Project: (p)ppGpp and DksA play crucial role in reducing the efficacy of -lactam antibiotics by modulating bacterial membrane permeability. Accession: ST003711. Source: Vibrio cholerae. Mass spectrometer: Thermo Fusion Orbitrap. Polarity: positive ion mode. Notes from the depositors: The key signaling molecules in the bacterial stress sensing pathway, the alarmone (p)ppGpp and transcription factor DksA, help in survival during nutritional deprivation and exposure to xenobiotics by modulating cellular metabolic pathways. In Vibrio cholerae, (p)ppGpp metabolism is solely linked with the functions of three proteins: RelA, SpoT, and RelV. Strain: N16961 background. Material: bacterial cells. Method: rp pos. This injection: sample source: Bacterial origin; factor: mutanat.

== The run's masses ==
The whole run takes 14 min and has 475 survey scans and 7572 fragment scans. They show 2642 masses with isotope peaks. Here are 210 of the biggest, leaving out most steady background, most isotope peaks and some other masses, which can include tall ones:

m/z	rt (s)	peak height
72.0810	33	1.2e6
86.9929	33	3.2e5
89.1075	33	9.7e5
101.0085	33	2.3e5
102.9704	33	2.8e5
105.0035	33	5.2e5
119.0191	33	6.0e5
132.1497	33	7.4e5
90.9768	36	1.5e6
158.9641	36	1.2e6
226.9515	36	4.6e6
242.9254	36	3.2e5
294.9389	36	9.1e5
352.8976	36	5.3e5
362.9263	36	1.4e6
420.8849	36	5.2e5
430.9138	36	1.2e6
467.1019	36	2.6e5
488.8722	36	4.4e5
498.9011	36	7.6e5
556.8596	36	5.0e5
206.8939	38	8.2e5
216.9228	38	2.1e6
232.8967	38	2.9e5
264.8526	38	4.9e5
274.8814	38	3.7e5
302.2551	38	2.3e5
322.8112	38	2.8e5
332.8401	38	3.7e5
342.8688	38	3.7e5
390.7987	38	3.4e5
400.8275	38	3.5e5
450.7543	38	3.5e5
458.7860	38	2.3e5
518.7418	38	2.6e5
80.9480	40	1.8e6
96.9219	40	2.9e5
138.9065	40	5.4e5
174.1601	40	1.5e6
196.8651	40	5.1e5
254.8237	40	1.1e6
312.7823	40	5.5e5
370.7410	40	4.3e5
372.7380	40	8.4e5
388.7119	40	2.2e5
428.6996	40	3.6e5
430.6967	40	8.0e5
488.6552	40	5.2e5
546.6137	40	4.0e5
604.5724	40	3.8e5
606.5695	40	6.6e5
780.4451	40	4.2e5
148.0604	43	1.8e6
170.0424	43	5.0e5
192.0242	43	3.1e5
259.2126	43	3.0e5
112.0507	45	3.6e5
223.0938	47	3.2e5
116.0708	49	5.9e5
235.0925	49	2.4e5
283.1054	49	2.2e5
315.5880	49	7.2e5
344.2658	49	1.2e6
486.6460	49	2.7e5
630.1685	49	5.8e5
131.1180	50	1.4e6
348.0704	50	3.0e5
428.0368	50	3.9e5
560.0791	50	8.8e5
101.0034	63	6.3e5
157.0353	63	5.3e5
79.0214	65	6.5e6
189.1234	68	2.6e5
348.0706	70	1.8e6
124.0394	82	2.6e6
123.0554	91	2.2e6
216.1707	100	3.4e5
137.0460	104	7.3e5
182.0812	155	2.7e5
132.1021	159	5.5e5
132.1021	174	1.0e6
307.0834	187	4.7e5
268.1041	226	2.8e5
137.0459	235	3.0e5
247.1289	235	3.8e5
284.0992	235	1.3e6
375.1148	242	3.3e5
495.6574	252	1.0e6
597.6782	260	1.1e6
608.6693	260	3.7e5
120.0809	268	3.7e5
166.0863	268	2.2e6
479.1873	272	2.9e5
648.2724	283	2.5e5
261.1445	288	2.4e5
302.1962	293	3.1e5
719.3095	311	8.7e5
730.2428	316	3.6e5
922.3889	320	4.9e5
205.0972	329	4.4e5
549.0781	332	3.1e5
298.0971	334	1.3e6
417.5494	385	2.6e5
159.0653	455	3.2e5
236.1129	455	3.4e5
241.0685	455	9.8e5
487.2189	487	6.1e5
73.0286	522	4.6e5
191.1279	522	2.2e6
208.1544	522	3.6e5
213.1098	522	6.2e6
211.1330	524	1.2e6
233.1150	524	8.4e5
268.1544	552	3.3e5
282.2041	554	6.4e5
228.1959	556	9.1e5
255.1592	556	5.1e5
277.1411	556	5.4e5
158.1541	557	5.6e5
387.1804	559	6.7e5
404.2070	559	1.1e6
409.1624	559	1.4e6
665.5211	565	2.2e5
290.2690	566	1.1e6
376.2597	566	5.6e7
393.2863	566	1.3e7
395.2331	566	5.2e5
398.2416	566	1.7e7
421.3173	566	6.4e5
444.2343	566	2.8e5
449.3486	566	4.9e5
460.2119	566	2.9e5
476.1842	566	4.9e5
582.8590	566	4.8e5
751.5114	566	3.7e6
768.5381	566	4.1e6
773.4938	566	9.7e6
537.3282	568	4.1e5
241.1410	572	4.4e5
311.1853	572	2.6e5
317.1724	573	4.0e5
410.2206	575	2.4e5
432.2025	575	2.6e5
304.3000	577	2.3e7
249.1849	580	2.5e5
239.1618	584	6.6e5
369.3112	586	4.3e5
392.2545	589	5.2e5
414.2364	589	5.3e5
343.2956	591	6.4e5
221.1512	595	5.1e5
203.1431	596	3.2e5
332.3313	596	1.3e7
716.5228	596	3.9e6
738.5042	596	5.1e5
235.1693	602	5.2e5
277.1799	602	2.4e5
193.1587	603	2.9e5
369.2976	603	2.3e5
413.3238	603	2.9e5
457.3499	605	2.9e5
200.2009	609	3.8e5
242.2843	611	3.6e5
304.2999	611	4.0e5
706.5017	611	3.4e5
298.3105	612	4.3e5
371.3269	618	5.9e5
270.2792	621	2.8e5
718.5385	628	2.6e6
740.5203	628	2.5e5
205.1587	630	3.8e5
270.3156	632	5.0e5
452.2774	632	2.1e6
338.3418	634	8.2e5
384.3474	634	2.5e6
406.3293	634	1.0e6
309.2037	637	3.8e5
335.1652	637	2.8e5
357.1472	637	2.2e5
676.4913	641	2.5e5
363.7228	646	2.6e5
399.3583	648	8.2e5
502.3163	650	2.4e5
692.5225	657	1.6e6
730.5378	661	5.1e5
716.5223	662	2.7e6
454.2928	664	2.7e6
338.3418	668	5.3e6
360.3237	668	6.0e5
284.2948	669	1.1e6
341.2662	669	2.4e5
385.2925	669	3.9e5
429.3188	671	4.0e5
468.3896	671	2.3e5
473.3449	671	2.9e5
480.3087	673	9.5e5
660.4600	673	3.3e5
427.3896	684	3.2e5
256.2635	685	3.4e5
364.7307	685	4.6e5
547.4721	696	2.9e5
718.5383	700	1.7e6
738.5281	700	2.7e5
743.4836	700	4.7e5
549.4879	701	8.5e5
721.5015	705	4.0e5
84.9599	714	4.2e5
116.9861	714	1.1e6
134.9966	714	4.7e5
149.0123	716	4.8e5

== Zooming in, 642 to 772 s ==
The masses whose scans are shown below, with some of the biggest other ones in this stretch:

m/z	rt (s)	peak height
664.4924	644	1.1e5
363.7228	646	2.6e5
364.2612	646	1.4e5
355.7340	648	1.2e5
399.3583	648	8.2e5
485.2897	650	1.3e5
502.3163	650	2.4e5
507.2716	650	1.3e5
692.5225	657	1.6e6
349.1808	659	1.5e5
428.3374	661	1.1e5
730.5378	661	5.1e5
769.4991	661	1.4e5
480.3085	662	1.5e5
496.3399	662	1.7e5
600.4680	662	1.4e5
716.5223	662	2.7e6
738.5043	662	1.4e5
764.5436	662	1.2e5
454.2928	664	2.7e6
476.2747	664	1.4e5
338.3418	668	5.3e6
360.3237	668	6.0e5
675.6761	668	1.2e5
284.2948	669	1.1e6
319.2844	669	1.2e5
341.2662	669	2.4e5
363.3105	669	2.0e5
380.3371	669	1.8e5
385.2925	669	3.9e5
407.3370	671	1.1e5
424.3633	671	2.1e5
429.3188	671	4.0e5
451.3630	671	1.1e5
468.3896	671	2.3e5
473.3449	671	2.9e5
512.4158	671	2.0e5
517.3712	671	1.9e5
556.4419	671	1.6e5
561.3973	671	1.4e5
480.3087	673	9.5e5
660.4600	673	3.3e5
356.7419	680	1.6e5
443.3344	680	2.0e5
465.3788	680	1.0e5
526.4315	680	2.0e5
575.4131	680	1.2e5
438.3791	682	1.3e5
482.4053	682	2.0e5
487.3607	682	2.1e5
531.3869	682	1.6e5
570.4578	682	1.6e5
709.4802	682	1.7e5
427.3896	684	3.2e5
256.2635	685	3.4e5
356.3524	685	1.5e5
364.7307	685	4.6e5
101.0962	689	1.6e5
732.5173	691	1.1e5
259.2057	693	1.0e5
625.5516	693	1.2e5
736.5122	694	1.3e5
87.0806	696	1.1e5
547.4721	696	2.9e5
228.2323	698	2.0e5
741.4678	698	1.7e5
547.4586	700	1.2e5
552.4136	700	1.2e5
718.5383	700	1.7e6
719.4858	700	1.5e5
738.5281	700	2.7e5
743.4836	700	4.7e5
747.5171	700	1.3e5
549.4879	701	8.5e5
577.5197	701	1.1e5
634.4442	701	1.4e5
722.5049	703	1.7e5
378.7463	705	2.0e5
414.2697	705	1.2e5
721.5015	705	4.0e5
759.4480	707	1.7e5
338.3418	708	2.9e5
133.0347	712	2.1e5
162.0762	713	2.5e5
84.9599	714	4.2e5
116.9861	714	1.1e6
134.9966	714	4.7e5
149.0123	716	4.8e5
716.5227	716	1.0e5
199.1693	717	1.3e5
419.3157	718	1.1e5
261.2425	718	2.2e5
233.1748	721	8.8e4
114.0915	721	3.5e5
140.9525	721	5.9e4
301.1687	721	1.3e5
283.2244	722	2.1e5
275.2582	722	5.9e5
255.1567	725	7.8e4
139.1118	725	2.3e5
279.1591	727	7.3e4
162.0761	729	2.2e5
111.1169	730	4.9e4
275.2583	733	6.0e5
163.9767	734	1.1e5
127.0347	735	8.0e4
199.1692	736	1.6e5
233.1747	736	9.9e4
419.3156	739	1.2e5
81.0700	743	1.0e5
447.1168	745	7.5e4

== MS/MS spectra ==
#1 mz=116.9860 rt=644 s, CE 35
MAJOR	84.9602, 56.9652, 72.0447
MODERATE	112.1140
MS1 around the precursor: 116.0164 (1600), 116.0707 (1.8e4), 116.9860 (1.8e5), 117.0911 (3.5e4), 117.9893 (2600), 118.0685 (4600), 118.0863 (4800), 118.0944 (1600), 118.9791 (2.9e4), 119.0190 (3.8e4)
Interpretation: Likely inorganic or metal-containing ion. This scan alone may not settle the call. Confidence 0.78.

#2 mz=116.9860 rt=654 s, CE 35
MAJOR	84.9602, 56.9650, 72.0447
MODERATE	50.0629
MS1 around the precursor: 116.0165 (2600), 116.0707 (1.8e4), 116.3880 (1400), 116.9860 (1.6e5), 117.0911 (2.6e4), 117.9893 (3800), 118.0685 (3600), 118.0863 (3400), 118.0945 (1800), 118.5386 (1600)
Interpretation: Likely inorganic or metal-containing ion. This scan alone may not settle the call. Confidence 0.78.

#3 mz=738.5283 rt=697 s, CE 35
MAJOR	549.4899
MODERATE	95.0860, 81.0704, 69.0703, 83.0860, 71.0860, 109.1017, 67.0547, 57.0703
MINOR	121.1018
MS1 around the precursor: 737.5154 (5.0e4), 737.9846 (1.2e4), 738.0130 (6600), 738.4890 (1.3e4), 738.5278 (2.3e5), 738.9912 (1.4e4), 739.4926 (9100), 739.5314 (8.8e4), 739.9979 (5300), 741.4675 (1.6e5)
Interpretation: Level 3: PG 32:1 | C38H73O10P | [M+NH4]+. Only the total of carbons and double bonds is known.
Annotated peaks:
  m/z 549.4899 C35H65O4+
  m/z 121.1018 C9H13+
  m/z 109.1017 C8H13+
  m/z 95.0860 C7H11+
  m/z 83.0860 C6H11+
  m/z 81.0704 C6H9+
  m/z 71.0860 C5H11+
  m/z 69.0703 C5H9+
  m/z 67.0547 C5H7+
  m/z 57.0703 C4H9+

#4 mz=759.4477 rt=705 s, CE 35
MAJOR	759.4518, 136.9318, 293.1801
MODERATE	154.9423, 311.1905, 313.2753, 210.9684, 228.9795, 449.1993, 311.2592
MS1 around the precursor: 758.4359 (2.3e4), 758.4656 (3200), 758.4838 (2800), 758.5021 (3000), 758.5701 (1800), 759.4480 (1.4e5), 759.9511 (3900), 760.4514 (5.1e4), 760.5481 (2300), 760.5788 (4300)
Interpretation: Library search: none. Formula: undetermined.

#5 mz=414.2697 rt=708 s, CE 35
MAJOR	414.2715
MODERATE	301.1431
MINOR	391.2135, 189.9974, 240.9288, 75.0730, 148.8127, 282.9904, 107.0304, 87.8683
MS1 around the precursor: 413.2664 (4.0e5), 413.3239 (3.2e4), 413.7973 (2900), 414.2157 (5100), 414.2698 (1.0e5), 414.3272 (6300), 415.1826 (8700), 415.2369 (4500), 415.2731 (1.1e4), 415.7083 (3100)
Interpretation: Composition C24H38NaO4+; not identified further. What was isolated is the M+1 isotope of that ion.

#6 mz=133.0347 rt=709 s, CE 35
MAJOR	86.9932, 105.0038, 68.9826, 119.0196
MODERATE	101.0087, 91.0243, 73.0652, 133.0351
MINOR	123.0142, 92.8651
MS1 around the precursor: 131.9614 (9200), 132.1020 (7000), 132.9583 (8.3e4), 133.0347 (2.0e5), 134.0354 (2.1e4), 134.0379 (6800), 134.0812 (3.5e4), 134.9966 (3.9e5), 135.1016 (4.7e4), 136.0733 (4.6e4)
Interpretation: Likely magnesium adduct ion: MgC3H9O4+. Confidence 0.97.

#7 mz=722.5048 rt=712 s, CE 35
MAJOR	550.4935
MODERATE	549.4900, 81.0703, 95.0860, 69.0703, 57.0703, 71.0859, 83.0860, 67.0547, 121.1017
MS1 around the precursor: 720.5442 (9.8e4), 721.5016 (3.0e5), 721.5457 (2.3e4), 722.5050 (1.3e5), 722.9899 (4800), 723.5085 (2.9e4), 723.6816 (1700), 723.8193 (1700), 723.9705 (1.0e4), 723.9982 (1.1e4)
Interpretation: Composition C38H74O10P+; not identified further. What was isolated is the M+1 isotope of that ion.

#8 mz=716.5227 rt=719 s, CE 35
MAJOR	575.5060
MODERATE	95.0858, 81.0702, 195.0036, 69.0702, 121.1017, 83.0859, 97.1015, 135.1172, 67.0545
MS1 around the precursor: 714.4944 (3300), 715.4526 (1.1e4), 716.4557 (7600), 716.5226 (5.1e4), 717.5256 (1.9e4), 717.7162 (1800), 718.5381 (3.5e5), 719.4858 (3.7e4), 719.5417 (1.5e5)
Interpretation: Level 3: PE 34:2 | C39H74NO8P | [M+H]+.
Annotated peaks:
  m/z 575.5060 C37H67O4+
  m/z 135.1172 C10H15+
  m/z 121.1017 C9H13+
  m/z 97.1015 C7H13+
  m/z 95.0858 C7H11+
  m/z 83.0859 C6H11+
  m/z 81.0702 C6H9+
  m/z 69.0702 C5H9+
  m/z 67.0545 C5H7+

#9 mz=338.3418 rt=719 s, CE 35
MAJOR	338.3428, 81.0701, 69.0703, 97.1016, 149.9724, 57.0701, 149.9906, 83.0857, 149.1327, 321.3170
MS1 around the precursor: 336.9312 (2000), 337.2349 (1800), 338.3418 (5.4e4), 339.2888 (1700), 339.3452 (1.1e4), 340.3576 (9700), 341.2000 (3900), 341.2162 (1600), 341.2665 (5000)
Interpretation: Composition C22H44NO+; not identified further. Confidence 0.96.
Annotated peaks:
  m/z 338.3428 C22H44NO+ precursor
  m/z 321.3170 C22H41O+
  m/z 149.1327 C11H17+
  m/z 97.1016 C7H13+
  m/z 83.0857 C6H11+
  m/z 81.0701 C6H9+
  m/z 69.0703 C5H9+
  m/z 57.0701 C4H9+

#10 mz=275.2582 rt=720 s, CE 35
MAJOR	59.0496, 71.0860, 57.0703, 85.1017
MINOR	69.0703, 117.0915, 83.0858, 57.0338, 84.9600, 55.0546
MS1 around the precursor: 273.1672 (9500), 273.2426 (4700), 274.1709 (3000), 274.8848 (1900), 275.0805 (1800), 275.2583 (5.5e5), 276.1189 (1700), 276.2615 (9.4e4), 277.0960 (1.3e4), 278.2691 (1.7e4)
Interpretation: C16H35O3+; most likely C16H34O3 as [M+H]+. No structure assigned. Confidence 0.99.
Annotated peaks:
  m/z 85.1017 C6H13+
  m/z 71.0860 C5H11+
  m/z 59.0496 C3H7O+
  m/z 57.0703 C4H9+
Possible structures for C16H34O3 [M+H]+ (probability):
  1-(1-decoxypropan-2-yloxy)propan-2-ol, CCCCCCCCCCOCC(C)OCC(C)O, p=0.11
  CC(C)CCCC(C)CCOCC(C)OCC(C)O (in silico), p=0.08
  other, p=0.81

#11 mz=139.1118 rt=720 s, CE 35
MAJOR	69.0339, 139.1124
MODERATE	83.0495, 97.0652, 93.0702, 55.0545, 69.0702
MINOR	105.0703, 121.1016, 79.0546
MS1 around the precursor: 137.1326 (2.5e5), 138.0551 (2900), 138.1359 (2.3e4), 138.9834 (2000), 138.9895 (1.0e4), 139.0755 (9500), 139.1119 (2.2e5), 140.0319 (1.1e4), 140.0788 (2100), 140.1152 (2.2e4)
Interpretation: Isophorone, C9H14O, [M+H]+, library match (level 2). SMILES CC1=CC(=O)CC(C)(C)C1.
Annotated peaks:
  m/z 139.1124 C9H15O+ precursor
  m/z 121.1016 C9H13+
  m/z 105.0703 C8H9+
  m/z 97.0652 C6H9O+
  m/z 93.0702 C7H9+
  m/z 83.0495 C5H7O+
  m/z 79.0546 C6H7+
  m/z 69.0339 C4H5O+
  m/z 55.0545 C4H7+

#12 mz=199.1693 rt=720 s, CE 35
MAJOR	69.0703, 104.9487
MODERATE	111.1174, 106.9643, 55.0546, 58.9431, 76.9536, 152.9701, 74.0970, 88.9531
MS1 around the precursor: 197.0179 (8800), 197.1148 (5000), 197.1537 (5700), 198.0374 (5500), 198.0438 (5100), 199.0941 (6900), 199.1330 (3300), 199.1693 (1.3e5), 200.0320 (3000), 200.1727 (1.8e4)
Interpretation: Composition C12H23O2+; not identified further. Confidence 1.00.
Annotated peaks:
  m/z 111.1174 C8H15+
  m/z 69.0703 C5H9+
  m/z 55.0546 C4H7+

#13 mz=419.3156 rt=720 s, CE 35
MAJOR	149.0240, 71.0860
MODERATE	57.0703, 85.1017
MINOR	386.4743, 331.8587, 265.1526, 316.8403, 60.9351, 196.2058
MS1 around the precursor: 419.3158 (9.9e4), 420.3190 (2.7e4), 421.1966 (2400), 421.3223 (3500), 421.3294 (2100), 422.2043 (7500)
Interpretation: C26H43O4+ fits the precursor's mass; [M+H]+ of C26H42O4. Structure not assigned.
Annotated peaks:
  m/z 149.0240 C8H5O3+
  m/z 85.1017 C6H13+
  m/z 71.0860 C5H11+
  m/z 57.0703 C4H9+

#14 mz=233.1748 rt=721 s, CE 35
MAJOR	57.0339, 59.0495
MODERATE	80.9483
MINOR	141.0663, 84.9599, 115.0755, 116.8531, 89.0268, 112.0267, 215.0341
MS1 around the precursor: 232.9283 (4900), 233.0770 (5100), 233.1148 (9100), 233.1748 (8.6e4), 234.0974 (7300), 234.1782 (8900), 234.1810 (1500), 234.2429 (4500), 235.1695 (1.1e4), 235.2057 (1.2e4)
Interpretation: Composition C12H25O4+; not identified further. Confidence 0.98.
Annotated peaks:
  m/z 115.0755 C6H11O2+
  m/z 59.0495 C3H7O+
  m/z 57.0339 C3H5O+
Possible structures (probability):
  C=CCOCC(C)OCC(C)OCC(C)O as [M+H]+, p=0.05
  Tetrapropylene glycol, CC(O)COC(C)COC(C)COC(C)CO as [M+H-H2O]+, p=0.05
  other, p=0.90

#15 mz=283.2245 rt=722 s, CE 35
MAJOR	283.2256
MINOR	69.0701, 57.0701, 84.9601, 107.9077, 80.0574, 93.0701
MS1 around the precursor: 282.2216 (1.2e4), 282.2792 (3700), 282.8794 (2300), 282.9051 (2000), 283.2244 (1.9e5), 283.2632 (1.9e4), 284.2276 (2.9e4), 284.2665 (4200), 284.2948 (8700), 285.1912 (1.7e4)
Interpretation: C15H32NaO3+; most likely C15H32O3 as [M+Na]+. No structure assigned. Another ion of the same compound would help confirm this. Confidence 0.90.
Annotated peaks:
  m/z 283.2256 C15H32NaO3+ precursor
  m/z 93.0701 C7H9+
  m/z 69.0701 C5H9+
  m/z 57.0701 C4H9+

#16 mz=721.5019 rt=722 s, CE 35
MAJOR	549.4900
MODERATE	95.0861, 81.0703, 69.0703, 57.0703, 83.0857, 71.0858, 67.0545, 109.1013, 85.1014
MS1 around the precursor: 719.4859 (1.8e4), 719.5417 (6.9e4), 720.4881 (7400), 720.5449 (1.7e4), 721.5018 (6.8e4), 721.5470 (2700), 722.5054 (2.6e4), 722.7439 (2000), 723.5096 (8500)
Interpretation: This mass peaks at the same time as that of scan 3, and the two masses fit one molecule, C38H73O10P, as [M+NH4]+ there and [M+H]+ here. That would make the ion C38H74O10P+.
Annotated peaks:
  m/z 549.4900 C35H65O4+
  m/z 109.1013 C8H13+
  m/z 95.0861 C7H11+
  m/z 85.1014 C6H13+
  m/z 83.0857 C6H11+
  m/z 81.0703 C6H9+
  m/z 71.0858 C5H11+
  m/z 69.0703 C5H9+
  m/z 67.0545 C5H7+
  m/z 57.0703 C4H9+

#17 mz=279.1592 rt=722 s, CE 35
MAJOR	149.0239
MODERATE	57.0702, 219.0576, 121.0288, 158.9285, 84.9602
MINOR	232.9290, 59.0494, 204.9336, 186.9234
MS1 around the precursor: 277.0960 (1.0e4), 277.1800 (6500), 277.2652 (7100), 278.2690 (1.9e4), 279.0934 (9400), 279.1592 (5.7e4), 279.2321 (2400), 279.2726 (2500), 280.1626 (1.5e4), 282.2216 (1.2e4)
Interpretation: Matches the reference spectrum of Dibutyl phthalate. Formula C16H22O4, ion [M+H]+, structure CCCCOC(=O)c1ccccc1C(=O)OCCCC. The spectrum does not separate it from O=C1CCC2(CC1)OOC1(O2)C2CC3CC(C2)CC1C3.
Annotated peaks:
  m/z 149.0239 C8H5O3+
  m/z 121.0288 C7H5O2+
  m/z 57.0702 C4H9+

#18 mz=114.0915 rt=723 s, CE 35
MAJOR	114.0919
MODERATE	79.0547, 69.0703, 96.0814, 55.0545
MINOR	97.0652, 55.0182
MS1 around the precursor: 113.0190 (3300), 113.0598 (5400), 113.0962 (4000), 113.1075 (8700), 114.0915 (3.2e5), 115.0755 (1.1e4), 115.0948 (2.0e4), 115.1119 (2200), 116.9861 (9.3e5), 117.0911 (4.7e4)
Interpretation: Composition C6H12NO+; not identified further. Confidence 1.00.
Annotated peaks:
  m/z 114.0919 C6H12NO+ precursor
  m/z 97.0652 C6H9O+
  m/z 96.0814 C6H10N+
  m/z 79.0547 C6H7+
  m/z 69.0703 C5H9+
  m/z 55.0545 C4H7+
  m/z 55.0182 C3H3O+

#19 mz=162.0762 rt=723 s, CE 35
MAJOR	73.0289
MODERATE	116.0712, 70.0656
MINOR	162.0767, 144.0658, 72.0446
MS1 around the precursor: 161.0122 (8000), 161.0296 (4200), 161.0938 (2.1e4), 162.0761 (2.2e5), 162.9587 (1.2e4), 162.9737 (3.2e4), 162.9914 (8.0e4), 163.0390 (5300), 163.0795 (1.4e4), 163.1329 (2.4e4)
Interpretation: Composition C6H12NO4+; not identified further. Confidence 0.99.
Annotated peaks:
  m/z 162.0767 C6H12NO4+ precursor
  m/z 116.0712 C5H10NO2+
  m/z 73.0289 C3H5O2+
  m/z 70.0656 C4H8N+

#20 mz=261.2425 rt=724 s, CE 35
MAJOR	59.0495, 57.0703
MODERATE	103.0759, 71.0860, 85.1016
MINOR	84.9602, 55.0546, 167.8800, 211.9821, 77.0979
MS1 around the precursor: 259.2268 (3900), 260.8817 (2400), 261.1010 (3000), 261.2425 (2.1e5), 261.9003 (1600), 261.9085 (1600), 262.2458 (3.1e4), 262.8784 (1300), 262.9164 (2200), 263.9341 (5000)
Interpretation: C15H33O3+; most likely C15H32O3 as [M+H]+. No structure assigned. Confidence 0.97. Likely class: Organooxygen compounds.
Annotated peaks:
  m/z 103.0759 C5H11O2+
  m/z 85.1016 C6H13+
  m/z 71.0860 C5H11+
  m/z 59.0495 C3H7O+
  m/z 57.0703 C4H9+
Possible structures for C15H32O3 [M+H]+ (probability):
  1-[2-(2-methoxyethoxy)ethoxy]decane, CCCCCCCCCCOCCOCCOC, p=0.45
  other, p=0.55

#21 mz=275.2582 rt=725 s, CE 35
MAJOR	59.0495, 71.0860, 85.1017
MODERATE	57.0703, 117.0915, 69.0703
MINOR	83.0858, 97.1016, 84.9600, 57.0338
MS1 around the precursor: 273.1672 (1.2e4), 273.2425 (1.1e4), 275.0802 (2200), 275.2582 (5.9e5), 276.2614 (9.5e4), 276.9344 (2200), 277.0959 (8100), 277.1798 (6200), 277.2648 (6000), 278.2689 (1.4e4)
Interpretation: C16H35O3+; most likely C16H34O3 as [M+H]+. No structure assigned. Confidence 0.99.
Annotated peaks:
  m/z 117.0915 C6H13O2+
  m/z 85.1017 C6H13+
  m/z 71.0860 C5H11+
  m/z 69.0703 C5H9+
  m/z 59.0495 C3H7O+
  m/z 57.0703 C4H9+
Possible structures for C16H34O3 [M+H]+ (probability):
  1-(1-decoxypropan-2-yloxy)propan-2-ol, CCCCCCCCCCOCC(C)OCC(C)O, p=0.11
  CC(C)CCCC(C)CCOCC(C)OCC(C)O (in silico), p=0.08
  other, p=0.81

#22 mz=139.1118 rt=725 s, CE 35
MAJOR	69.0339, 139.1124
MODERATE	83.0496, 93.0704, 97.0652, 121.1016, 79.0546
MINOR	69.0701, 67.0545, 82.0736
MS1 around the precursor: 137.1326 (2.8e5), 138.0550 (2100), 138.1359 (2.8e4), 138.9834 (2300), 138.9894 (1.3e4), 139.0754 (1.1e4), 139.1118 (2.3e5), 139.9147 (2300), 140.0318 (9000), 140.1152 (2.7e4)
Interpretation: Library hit: Isophorone; C9H14O; [M+H]+; CC1=CC(=O)CC(C)(C)C1.
Annotated peaks:
  m/z 139.1124 C9H15O+ precursor
  m/z 121.1016 C9H13+
  m/z 97.0652 C6H9O+
  m/z 93.0704 C7H9+
  m/z 83.0496 C5H7O+
  m/z 79.0546 C6H7+
  m/z 69.0339 C4H5O+
  m/z 67.0545 C5H7+

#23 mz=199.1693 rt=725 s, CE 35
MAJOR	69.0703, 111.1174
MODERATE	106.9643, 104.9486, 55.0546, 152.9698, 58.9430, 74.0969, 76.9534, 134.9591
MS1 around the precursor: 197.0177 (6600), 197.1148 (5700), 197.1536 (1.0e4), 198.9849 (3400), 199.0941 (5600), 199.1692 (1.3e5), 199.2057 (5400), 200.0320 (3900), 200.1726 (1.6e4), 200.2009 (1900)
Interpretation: Composition C12H23O2+; not identified further. Confidence 1.00.
Annotated peaks:
  m/z 111.1174 C8H15+
  m/z 69.0703 C5H9+
  m/z 55.0546 C4H7+

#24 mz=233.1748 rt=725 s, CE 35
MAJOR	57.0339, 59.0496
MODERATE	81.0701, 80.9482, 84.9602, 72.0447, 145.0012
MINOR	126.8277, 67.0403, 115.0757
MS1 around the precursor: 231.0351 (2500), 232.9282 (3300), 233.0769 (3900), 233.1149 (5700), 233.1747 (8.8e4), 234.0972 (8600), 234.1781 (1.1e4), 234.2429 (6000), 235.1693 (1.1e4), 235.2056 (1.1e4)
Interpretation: Composition C12H25O4+; not identified further. Confidence 0.98.
Annotated peaks:
  m/z 115.0757 C6H11O2+
  m/z 81.0701 C6H9+
  m/z 59.0496 C3H7O+
  m/z 57.0339 C3H5O+
Possible structures (probability):
  C=CCOCC(C)OCC(C)OCC(C)O as [M+H]+, p=0.05
  Tetrapropylene glycol, CC(O)COC(C)COC(C)COC(C)CO as [M+H-H2O]+, p=0.05
  other, p=0.90

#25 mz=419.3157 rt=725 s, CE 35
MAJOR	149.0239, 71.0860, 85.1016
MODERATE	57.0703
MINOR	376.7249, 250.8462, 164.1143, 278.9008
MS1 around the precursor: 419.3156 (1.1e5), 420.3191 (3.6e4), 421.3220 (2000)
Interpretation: Level 4: C26H42O4 | [M+H]+.
Annotated peaks:
  m/z 149.0239 C8H5O3+
  m/z 85.1016 C6H13+
  m/z 71.0860 C5H11+
  m/z 57.0703 C4H9+

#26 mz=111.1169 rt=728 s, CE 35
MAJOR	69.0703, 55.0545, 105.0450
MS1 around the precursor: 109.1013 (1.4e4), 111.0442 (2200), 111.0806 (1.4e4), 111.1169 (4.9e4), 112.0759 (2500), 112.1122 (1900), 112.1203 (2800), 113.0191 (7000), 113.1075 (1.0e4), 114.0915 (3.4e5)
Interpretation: Composition C8H15+; not identified further. Confidence 1.00.
Annotated peaks:
  m/z 69.0703 C5H9+
  m/z 55.0545 C4H7+

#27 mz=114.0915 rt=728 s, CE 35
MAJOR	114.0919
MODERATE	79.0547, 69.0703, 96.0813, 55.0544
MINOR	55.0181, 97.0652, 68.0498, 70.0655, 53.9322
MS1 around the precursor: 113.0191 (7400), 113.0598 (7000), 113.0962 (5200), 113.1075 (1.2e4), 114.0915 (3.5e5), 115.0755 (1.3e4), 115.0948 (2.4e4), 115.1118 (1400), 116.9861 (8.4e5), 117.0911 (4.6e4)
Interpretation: Composition C6H12NO+; not identified further. Confidence 1.00.
Annotated peaks:
  m/z 114.0919 C6H12NO+ precursor
  m/z 97.0652 C6H9O+
  m/z 96.0813 C6H10N+
  m/z 79.0547 C6H7+
  m/z 70.0655 C4H8N+
  m/z 69.0703 C5H9+
  m/z 68.0498 C4H6N+
  m/z 55.0544 C4H7+
  m/z 55.0181 C3H3O+

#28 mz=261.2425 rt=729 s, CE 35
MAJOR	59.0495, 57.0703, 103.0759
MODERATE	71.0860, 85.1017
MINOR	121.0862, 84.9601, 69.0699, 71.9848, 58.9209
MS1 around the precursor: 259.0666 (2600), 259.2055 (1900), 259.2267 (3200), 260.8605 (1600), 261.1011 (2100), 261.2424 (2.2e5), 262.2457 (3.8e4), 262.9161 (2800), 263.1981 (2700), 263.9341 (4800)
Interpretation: C15H33O3+; most likely C15H32O3 as [M+H]+. No structure assigned. Confidence 0.97.
Annotated peaks:
  m/z 103.0759 C5H11O2+
  m/z 85.1017 C6H13+
  m/z 71.0860 C5H11+
  m/z 59.0495 C3H7O+
  m/z 57.0703 C4H9+
Possible structures for C15H32O3 [M+H]+ (probability):
  1-[2-(2-methoxyethoxy)ethoxy]decane, CCCCCCCCCCOCCOCCOC, p=0.45
  other, p=0.55

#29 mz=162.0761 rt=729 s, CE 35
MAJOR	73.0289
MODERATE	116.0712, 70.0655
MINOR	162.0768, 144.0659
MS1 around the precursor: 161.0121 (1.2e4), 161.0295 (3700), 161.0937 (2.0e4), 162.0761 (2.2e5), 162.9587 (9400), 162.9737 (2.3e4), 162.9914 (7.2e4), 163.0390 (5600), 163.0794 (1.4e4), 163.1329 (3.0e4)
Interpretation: Composition C6H12NO4+; not identified further. Confidence 0.99.
Annotated peaks:
  m/z 162.0768 C6H12NO4+ precursor
  m/z 116.0712 C5H10NO2+
  m/z 73.0289 C3H5O2+
  m/z 70.0655 C4H8N+

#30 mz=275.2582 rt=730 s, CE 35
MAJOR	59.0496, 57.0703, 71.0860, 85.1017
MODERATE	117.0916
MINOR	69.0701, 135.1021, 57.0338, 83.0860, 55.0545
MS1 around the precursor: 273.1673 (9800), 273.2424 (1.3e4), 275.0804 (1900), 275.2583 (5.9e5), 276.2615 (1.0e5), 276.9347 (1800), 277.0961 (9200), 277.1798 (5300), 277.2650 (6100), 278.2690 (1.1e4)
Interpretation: C16H35O3+; most likely C16H34O3 as [M+H]+. No structure assigned. Confidence 0.99.
Annotated peaks:
  m/z 117.0916 C6H13O2+
  m/z 85.1017 C6H13+
  m/z 71.0860 C5H11+
  m/z 59.0496 C3H7O+
  m/z 57.0703 C4H9+
Possible structures for C16H34O3 [M+H]+ (probability):
  1-(1-decoxypropan-2-yloxy)propan-2-ol, CCCCCCCCCCOCC(C)OCC(C)O, p=0.11
  CC(C)CCCC(C)CCOCC(C)OCC(C)O (in silico), p=0.08
  other, p=0.81

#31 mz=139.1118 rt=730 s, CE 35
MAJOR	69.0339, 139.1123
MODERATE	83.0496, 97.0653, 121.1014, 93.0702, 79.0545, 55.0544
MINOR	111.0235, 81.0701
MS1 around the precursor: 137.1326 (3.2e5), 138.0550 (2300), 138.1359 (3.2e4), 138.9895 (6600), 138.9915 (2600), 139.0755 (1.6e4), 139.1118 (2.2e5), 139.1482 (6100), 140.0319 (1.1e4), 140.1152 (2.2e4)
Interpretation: Neutral formula C9H14O ([M+H]+); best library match Isophorone, SMILES CC1=CC(=O)CC(C)(C)C1.
Annotated peaks:
  m/z 139.1123 C9H15O+ precursor
  m/z 121.1014 C9H13+
  m/z 97.0653 C6H9O+
  m/z 93.0702 C7H9+
  m/z 83.0496 C5H7O+
  m/z 81.0701 C6H9+
  m/z 79.0545 C6H7+
  m/z 69.0339 C4H5O+
  m/z 55.0544 C4H7+

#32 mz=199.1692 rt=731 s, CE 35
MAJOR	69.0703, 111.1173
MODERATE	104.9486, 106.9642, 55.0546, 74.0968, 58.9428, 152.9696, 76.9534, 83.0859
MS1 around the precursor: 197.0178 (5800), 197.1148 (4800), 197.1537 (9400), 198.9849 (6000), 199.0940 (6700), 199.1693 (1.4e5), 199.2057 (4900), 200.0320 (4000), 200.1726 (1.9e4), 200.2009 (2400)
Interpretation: Composition C12H23O2+; not identified further. Confidence 1.00.
Annotated peaks:
  m/z 111.1173 C8H15+
  m/z 83.0859 C6H11+
  m/z 69.0703 C5H9+
  m/z 55.0546 C4H7+

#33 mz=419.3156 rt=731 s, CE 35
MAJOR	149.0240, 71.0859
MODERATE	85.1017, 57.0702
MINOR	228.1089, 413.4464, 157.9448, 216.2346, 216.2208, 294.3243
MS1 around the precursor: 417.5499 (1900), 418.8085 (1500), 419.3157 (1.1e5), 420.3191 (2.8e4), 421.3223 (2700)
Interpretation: C26H43O4+ fits the precursor's mass; [M+H]+ of C26H42O4. Structure not assigned.
Annotated peaks:
  m/z 149.0240 C8H5O3+
  m/z 85.1017 C6H13+
  m/z 71.0859 C5H11+
  m/z 57.0702 C4H9+

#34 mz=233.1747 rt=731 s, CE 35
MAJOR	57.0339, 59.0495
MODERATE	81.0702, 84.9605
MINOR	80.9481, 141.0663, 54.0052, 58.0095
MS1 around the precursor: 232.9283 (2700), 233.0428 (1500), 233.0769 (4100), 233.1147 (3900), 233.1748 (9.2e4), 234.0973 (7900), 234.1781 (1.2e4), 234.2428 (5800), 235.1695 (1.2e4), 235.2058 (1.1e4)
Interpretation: Composition C12H25O4+; not identified further. Confidence 0.98.
Annotated peaks:
  m/z 81.0702 C6H9+
  m/z 59.0495 C3H7O+
  m/z 57.0339 C3H5O+
Possible structures (probability):
  C=CCOCC(C)OCC(C)OCC(C)O as [M+H]+, p=0.05
  Tetrapropylene glycol, CC(O)COC(C)COC(C)COC(C)CO as [M+H-H2O]+, p=0.05
  other, p=0.90

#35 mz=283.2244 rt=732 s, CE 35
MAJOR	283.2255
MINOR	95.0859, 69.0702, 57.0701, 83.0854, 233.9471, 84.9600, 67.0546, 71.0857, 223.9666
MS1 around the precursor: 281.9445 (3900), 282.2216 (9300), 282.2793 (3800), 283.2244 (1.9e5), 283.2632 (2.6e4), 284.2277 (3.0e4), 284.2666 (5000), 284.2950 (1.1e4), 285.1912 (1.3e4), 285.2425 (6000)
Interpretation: C15H32NaO3+; most likely C15H32O3 as [M+Na]+. No structure assigned. Another ion of the same compound would help confirm this. Confidence 0.90.
Annotated peaks:
  m/z 283.2255 C15H32NaO3+ precursor
  m/z 95.0859 C7H11+
  m/z 83.0854 C6H11+
  m/z 71.0857 C5H11+
  m/z 69.0702 C5H9+
  m/z 67.0546 C5H7+
  m/z 57.0701 C4H9+

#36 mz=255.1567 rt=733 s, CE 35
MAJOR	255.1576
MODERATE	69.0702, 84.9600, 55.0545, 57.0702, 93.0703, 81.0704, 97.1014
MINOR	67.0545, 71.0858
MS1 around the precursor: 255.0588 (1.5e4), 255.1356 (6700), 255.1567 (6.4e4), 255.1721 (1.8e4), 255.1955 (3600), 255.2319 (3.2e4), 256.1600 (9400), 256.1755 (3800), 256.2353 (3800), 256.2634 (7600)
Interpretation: Composition C12H24NaO4+; not identified further. Another ion of the same compound would help confirm this. Confidence 0.96.
Annotated peaks:
  m/z 255.1576 C12H24NaO4+ precursor
  m/z 97.1014 C7H13+
  m/z 93.0703 C7H9+
  m/z 81.0704 C6H9+
  m/z 71.0858 C5H11+
  m/z 69.0702 C5H9+
  m/z 67.0545 C5H7+
  m/z 57.0702 C4H9+
  m/z 55.0545 C4H7+

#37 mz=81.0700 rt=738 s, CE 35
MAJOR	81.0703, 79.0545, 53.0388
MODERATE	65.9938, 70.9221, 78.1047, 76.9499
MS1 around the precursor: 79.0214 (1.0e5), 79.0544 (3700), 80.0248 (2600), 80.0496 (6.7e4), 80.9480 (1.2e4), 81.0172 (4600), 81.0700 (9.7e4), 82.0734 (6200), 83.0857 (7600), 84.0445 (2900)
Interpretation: Composition C6H9+; not identified further. This scan alone may not settle the call.

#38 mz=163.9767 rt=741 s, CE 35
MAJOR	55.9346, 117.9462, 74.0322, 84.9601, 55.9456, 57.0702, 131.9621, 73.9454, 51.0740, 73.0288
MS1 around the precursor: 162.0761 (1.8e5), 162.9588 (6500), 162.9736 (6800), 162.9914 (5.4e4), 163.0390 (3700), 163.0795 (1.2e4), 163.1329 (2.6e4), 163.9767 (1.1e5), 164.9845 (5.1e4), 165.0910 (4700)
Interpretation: Likely iron adduct ion: FeC3H8O4+. This scan alone may not settle the call. Confidence 0.83.

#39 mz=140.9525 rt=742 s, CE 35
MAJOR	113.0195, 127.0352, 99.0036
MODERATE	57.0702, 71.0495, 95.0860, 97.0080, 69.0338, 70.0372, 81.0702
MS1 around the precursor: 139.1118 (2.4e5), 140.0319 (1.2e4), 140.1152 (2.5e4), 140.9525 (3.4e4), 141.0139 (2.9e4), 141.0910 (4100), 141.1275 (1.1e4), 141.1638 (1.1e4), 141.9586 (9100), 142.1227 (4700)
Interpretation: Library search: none. Formula: undetermined. The spectrum may be mixed.

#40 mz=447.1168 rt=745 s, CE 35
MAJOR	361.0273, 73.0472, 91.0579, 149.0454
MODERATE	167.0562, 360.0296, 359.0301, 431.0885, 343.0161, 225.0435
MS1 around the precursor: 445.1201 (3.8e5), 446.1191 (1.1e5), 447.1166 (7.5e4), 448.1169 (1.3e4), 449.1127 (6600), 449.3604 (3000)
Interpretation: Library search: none. Formula: undetermined. Fragments with one fitting formula: 149.0454 C5H9O5+.

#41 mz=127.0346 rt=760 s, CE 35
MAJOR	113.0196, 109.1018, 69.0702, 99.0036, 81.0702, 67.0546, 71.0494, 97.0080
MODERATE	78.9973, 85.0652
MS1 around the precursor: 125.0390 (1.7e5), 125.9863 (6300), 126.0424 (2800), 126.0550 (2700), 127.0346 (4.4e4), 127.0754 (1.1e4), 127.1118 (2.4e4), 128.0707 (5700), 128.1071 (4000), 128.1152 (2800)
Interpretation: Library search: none. Formula: undetermined. Precursor loses C2H4 to 99.0036. Fragments with one fitting formula: 67.0546 C5H7+.

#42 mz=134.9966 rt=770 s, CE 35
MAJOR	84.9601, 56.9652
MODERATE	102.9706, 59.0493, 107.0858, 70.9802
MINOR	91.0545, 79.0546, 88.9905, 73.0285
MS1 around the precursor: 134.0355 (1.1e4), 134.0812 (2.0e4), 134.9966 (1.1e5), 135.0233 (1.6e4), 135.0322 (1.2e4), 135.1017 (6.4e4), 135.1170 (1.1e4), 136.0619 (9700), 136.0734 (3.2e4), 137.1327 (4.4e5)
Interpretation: Likely calcium adduct ion: CaC2H7O4+. Confidence 0.78. The spectrum may be mixed.

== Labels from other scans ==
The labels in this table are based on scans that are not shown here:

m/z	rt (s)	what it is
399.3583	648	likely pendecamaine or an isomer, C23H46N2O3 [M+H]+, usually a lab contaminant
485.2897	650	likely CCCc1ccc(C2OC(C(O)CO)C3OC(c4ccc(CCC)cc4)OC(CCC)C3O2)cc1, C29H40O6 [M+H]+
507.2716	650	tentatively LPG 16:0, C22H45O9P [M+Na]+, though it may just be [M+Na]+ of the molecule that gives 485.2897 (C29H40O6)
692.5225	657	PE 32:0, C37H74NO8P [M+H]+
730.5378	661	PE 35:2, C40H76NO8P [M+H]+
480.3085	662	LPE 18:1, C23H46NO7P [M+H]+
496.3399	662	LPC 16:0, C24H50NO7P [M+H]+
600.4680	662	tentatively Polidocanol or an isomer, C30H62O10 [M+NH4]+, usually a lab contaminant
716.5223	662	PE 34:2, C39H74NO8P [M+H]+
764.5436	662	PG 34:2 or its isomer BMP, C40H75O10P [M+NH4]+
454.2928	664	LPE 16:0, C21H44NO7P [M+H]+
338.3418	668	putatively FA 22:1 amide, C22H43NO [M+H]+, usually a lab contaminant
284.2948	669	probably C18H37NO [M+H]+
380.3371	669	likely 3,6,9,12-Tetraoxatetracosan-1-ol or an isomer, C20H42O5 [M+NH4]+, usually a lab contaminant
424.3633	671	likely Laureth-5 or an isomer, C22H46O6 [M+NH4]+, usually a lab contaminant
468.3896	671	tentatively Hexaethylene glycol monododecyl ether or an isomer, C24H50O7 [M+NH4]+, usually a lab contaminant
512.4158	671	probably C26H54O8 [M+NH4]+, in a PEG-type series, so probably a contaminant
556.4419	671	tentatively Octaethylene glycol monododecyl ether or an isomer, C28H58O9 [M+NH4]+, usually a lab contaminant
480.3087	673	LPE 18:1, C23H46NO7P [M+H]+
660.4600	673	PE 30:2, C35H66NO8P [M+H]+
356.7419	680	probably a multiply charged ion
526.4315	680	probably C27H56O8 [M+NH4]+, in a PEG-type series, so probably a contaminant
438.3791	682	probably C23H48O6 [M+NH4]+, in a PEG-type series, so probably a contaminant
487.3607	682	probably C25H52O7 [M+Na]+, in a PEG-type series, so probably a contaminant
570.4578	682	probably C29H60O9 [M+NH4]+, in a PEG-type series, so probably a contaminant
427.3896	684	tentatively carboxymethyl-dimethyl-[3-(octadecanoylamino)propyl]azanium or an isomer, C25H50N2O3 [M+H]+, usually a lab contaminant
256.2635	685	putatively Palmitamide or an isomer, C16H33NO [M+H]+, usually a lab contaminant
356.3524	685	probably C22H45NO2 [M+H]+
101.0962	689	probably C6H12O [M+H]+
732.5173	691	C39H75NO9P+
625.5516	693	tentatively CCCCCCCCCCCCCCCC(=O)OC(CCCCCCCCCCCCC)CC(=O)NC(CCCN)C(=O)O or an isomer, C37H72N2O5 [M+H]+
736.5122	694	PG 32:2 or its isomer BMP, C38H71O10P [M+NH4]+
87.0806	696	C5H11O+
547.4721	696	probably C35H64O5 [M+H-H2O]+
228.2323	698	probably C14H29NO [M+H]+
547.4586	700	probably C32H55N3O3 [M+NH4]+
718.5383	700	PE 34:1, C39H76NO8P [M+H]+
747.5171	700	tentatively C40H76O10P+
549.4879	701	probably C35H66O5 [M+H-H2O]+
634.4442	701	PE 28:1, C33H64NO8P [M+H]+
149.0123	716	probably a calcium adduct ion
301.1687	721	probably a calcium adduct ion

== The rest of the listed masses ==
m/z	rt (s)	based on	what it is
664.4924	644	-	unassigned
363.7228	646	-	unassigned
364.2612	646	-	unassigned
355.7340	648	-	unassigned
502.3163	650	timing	probably [M+NH4]+ of the molecule that gives 485.2897 (C29H40O6)
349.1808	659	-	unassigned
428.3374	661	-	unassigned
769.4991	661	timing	probably [M+Na]+ of the molecule that gives 764.5436 (PG 34:2 or its isomer BMP)
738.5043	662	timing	probably [M+Na]+ of the molecule that gives 716.5223 (PE 34:2)
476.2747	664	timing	probably [M+Na]+ of the molecule that gives 454.2928 (LPE 16:0)
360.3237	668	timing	probably [M+Na]+ of the molecule that gives 338.3418 (putatively FA 22:1 amide), usually a lab contaminant
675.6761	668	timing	probably [2M+H]+ of the molecule that gives 338.3418 (putatively FA 22:1 amide), usually a lab contaminant
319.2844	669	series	probably an ethoxylated polymer, one of a series with steps of C2H4O
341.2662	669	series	probably an ethoxylated polymer, one of a series with steps of C2H4O
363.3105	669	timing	probably [M+H]+ of the molecule that gives 380.3371 (likely 3,6,9,12-Tetraoxatetracosan-1-ol or an isomer), usually a lab contaminant
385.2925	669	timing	probably [M+Na]+ of the molecule that gives 380.3371 (likely 3,6,9,12-Tetraoxatetracosan-1-ol or an isomer), usually a lab contaminant
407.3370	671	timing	probably [M+H]+ of the molecule that gives 424.3633 (likely Laureth-5 or an isomer), usually a lab contaminant
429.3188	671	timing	probably [M+Na]+ of the molecule that gives 424.3633 (likely Laureth-5 or an isomer), usually a lab contaminant
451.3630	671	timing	probably [M+H]+ of the molecule that gives 468.3896 (tentatively Hexaethylene glycol monododecyl ether or an isomer), usually a lab contaminant
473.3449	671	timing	probably [M+Na]+ of the molecule that gives 468.3896 (tentatively Hexaethylene glycol monododecyl ether or an isomer), usually a lab contaminant
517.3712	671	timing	probably [M+Na]+ of the molecule that gives 512.4158 (C26H54O8), in a PEG-type series, so probably a contaminant
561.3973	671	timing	probably [M+Na]+ of the molecule that gives 556.4419 (tentatively Octaethylene glycol monododecyl ether or an isomer), usually a lab contaminant
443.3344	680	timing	probably [M+Na]+ of the molecule that gives 438.3791 (C23H48O6), in a PEG-type series, so probably a contaminant
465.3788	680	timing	probably [M+H]+ of the molecule that gives 487.3607 (C25H52O7), in a PEG-type series, so probably a contaminant
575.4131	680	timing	probably [M+Na]+ of the molecule that gives 570.4578 (C29H60O9), in a PEG-type series, so probably a contaminant
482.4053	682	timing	probably [M+NH4]+ of the molecule that gives 487.3607 (C25H52O7), in a PEG-type series, so probably a contaminant
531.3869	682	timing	probably [M+Na]+ of the molecule that gives 526.4315 (C27H56O8), in a PEG-type series, so probably a contaminant
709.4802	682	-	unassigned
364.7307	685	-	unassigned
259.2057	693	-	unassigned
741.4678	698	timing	probably [M+Na]+ of the molecule that gives 736.5122 (PG 32:2 or its isomer BMP)
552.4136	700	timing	probably [M+Na]+ of the molecule that gives 547.4586 (C32H55N3O3)
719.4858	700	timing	probably [M+H]+ of the molecule that gives 736.5122 (PG 32:2 or its isomer BMP)
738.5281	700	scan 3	PG 32:1 or its isomer BMP, C38H73O10P [M+NH4]+
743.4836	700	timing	probably [M+Na]+ of the molecule that gives 738.5281 (PG 32:1 or its isomer BMP)
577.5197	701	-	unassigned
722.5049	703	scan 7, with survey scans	probably an isotope peak of 721.5015
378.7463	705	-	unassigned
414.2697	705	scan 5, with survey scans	probably an isotope peak of 413.2663
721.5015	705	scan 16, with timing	probably [M+H]+ of the molecule that gives 738.5281 (PG 32:1 or its isomer BMP)
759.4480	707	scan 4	unassigned
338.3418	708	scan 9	C22H44NO+
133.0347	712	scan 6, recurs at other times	probably a magnesium adduct ion (perhaps background, or a peak's tail)
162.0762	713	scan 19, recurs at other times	C6H12NO4+ (perhaps background, or a peak's tail)
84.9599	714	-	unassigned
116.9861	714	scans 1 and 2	probably an inorganic or metal-containing ion
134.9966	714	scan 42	probably a calcium adduct ion
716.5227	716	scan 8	PE 34:2, C39H74NO8P [M+H]+
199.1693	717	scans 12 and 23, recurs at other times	C12H23O2+ (perhaps background, or a peak's tail)
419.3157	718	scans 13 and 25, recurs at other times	probably C26H42O4 [M+H]+ (perhaps background, or a peak's tail)
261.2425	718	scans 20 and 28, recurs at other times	probably C15H32O3 [M+H]+ (perhaps background, or a peak's tail)
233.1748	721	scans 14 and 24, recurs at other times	C12H25O4+ (perhaps background, or a peak's tail)
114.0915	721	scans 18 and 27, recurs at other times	C6H12NO+ (perhaps background, or a peak's tail)
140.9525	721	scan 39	unassigned
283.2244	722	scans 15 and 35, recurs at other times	probably C15H32O3 [M+Na]+ (perhaps background, or a peak's tail)
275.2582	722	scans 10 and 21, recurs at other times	probably C16H34O3 [M+H]+ (perhaps background, or a peak's tail)
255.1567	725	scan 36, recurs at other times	probably C12H24NaO4+ (perhaps background, or a peak's tail)
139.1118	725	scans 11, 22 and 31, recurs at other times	putatively Isophorone, C9H14O [M+H]+ (perhaps background, or a peak's tail)
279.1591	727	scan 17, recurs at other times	putatively Dibutyl phthalate or an isomer, C16H22O4 [M+H]+, usually a lab contaminant (perhaps background, or a peak's tail)
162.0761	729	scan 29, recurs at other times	C6H12NO4+ (perhaps background, or a peak's tail)
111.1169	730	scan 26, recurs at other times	C8H15+ (perhaps background, or a peak's tail)
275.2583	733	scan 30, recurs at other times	probably C16H34O3 [M+H]+ (perhaps background, or a peak's tail)
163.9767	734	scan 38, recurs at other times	probably an iron adduct ion (perhaps background, or a peak's tail)
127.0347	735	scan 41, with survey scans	probably an isotope peak of 125.0390
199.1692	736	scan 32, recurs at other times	C12H23O2+ (perhaps background, or a peak's tail)
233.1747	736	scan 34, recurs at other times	C12H25O4+ (perhaps background, or a peak's tail)
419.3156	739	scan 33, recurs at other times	probably C26H42O4 [M+H]+ (perhaps background, or a peak's tail)
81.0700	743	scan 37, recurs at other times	probably C6H9+ (perhaps background, or a peak's tail)
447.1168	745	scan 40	unassigned

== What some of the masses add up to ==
- At 650 s, 2 masses probably come from one molecule, likely CCCc1ccc(C2OC(C(O)CO)C3OC(c4ccc(CCC)cc4)OC(CCC)C3O2)cc1 (C29H40O6): 485.2897 [M+H]+ and 502.3163 [M+NH4]+.
- At 662 s, 2 masses probably come from one molecule, PE 34:2 (C39H74NO8P): 716.5223 [M+H]+ and 738.5043 [M+Na]+.
- At 662 s, 2 masses probably come from one molecule, PG 34:2 or its isomer BMP (C40H75O10P): 764.5436 [M+NH4]+ and 769.4991 [M+Na]+.
- At 664 s, 2 masses probably come from one molecule, LPE 16:0 (C21H44NO7P): 454.2928 [M+H]+ and 476.2747 [M+Na]+.
- At 668 s, 3 masses probably come from one molecule, putatively FA 22:1 amide (C22H43NO), usually a lab contaminant: 338.3418 [M+H]+, 360.3237 [M+Na]+ and 675.6761 [2M+H]+.
- At 669 s, 3 masses probably come from one molecule, likely 3,6,9,12-Tetraoxatetracosan-1-ol or an isomer (C20H42O5), usually a lab contaminant: 380.3371 [M+NH4]+, 363.3105 [M+H]+ and 385.2925 [M+Na]+.
- At 671 s, 3 masses probably come from one molecule, likely Laureth-5 or an isomer (C22H46O6), usually a lab contaminant: 424.3633 [M+NH4]+, 407.3370 [M+H]+ and 429.3188 [M+Na]+.
- At 671 s, 3 masses probably come from one molecule, tentatively Hexaethylene glycol monododecyl ether or an isomer (C24H50O7), usually a lab contaminant: 468.3896 [M+NH4]+, 451.3630 [M+H]+ and 473.3449 [M+Na]+.
- At 671 s, 2 masses probably come from one molecule, tentatively Octaethylene glycol monododecyl ether or an isomer (C28H58O9), usually a lab contaminant: 556.4419 [M+NH4]+ and 561.3973 [M+Na]+.
- At 671 s, 2 masses probably come from one molecule, C26H54O8, in a PEG-type series, so probably a contaminant: 512.4158 [M+NH4]+ and 517.3712 [M+Na]+.
- At 680 s, 2 masses probably come from one molecule, C27H56O8, in a PEG-type series, so probably a contaminant: 526.4315 [M+NH4]+ and 531.3869 [M+Na]+.
- At 682 s, 3 masses probably come from one molecule, C25H52O7, in a PEG-type series, so probably a contaminant: 487.3607 [M+Na]+, 465.3788 [M+H]+ and 482.4053 [M+NH4]+.
- At 682 s, 2 masses probably come from one molecule, C29H60O9, in a PEG-type series, so probably a contaminant: 570.4578 [M+NH4]+ and 575.4131 [M+Na]+.
- At 682 s, 2 masses probably come from one molecule, C23H48O6, in a PEG-type series, so probably a contaminant: 438.3791 [M+NH4]+ and 443.3344 [M+Na]+.
- At 694 s, 3 masses probably come from one molecule, PG 32:2 or its isomer BMP (C38H71O10P): 736.5122 [M+NH4]+, 719.4858 [M+H]+ and 741.4678 [M+Na]+.
- At 700 s, 3 masses probably come from one molecule, PG 32:1 or its isomer BMP (C38H73O10P): 738.5281 [M+NH4]+, 721.5015 [M+H]+ and 743.4836 [M+Na]+.
- At 700 s, 2 masses probably come from one molecule, C32H55N3O3: 547.4586 [M+NH4]+ and 552.4136 [M+Na]+.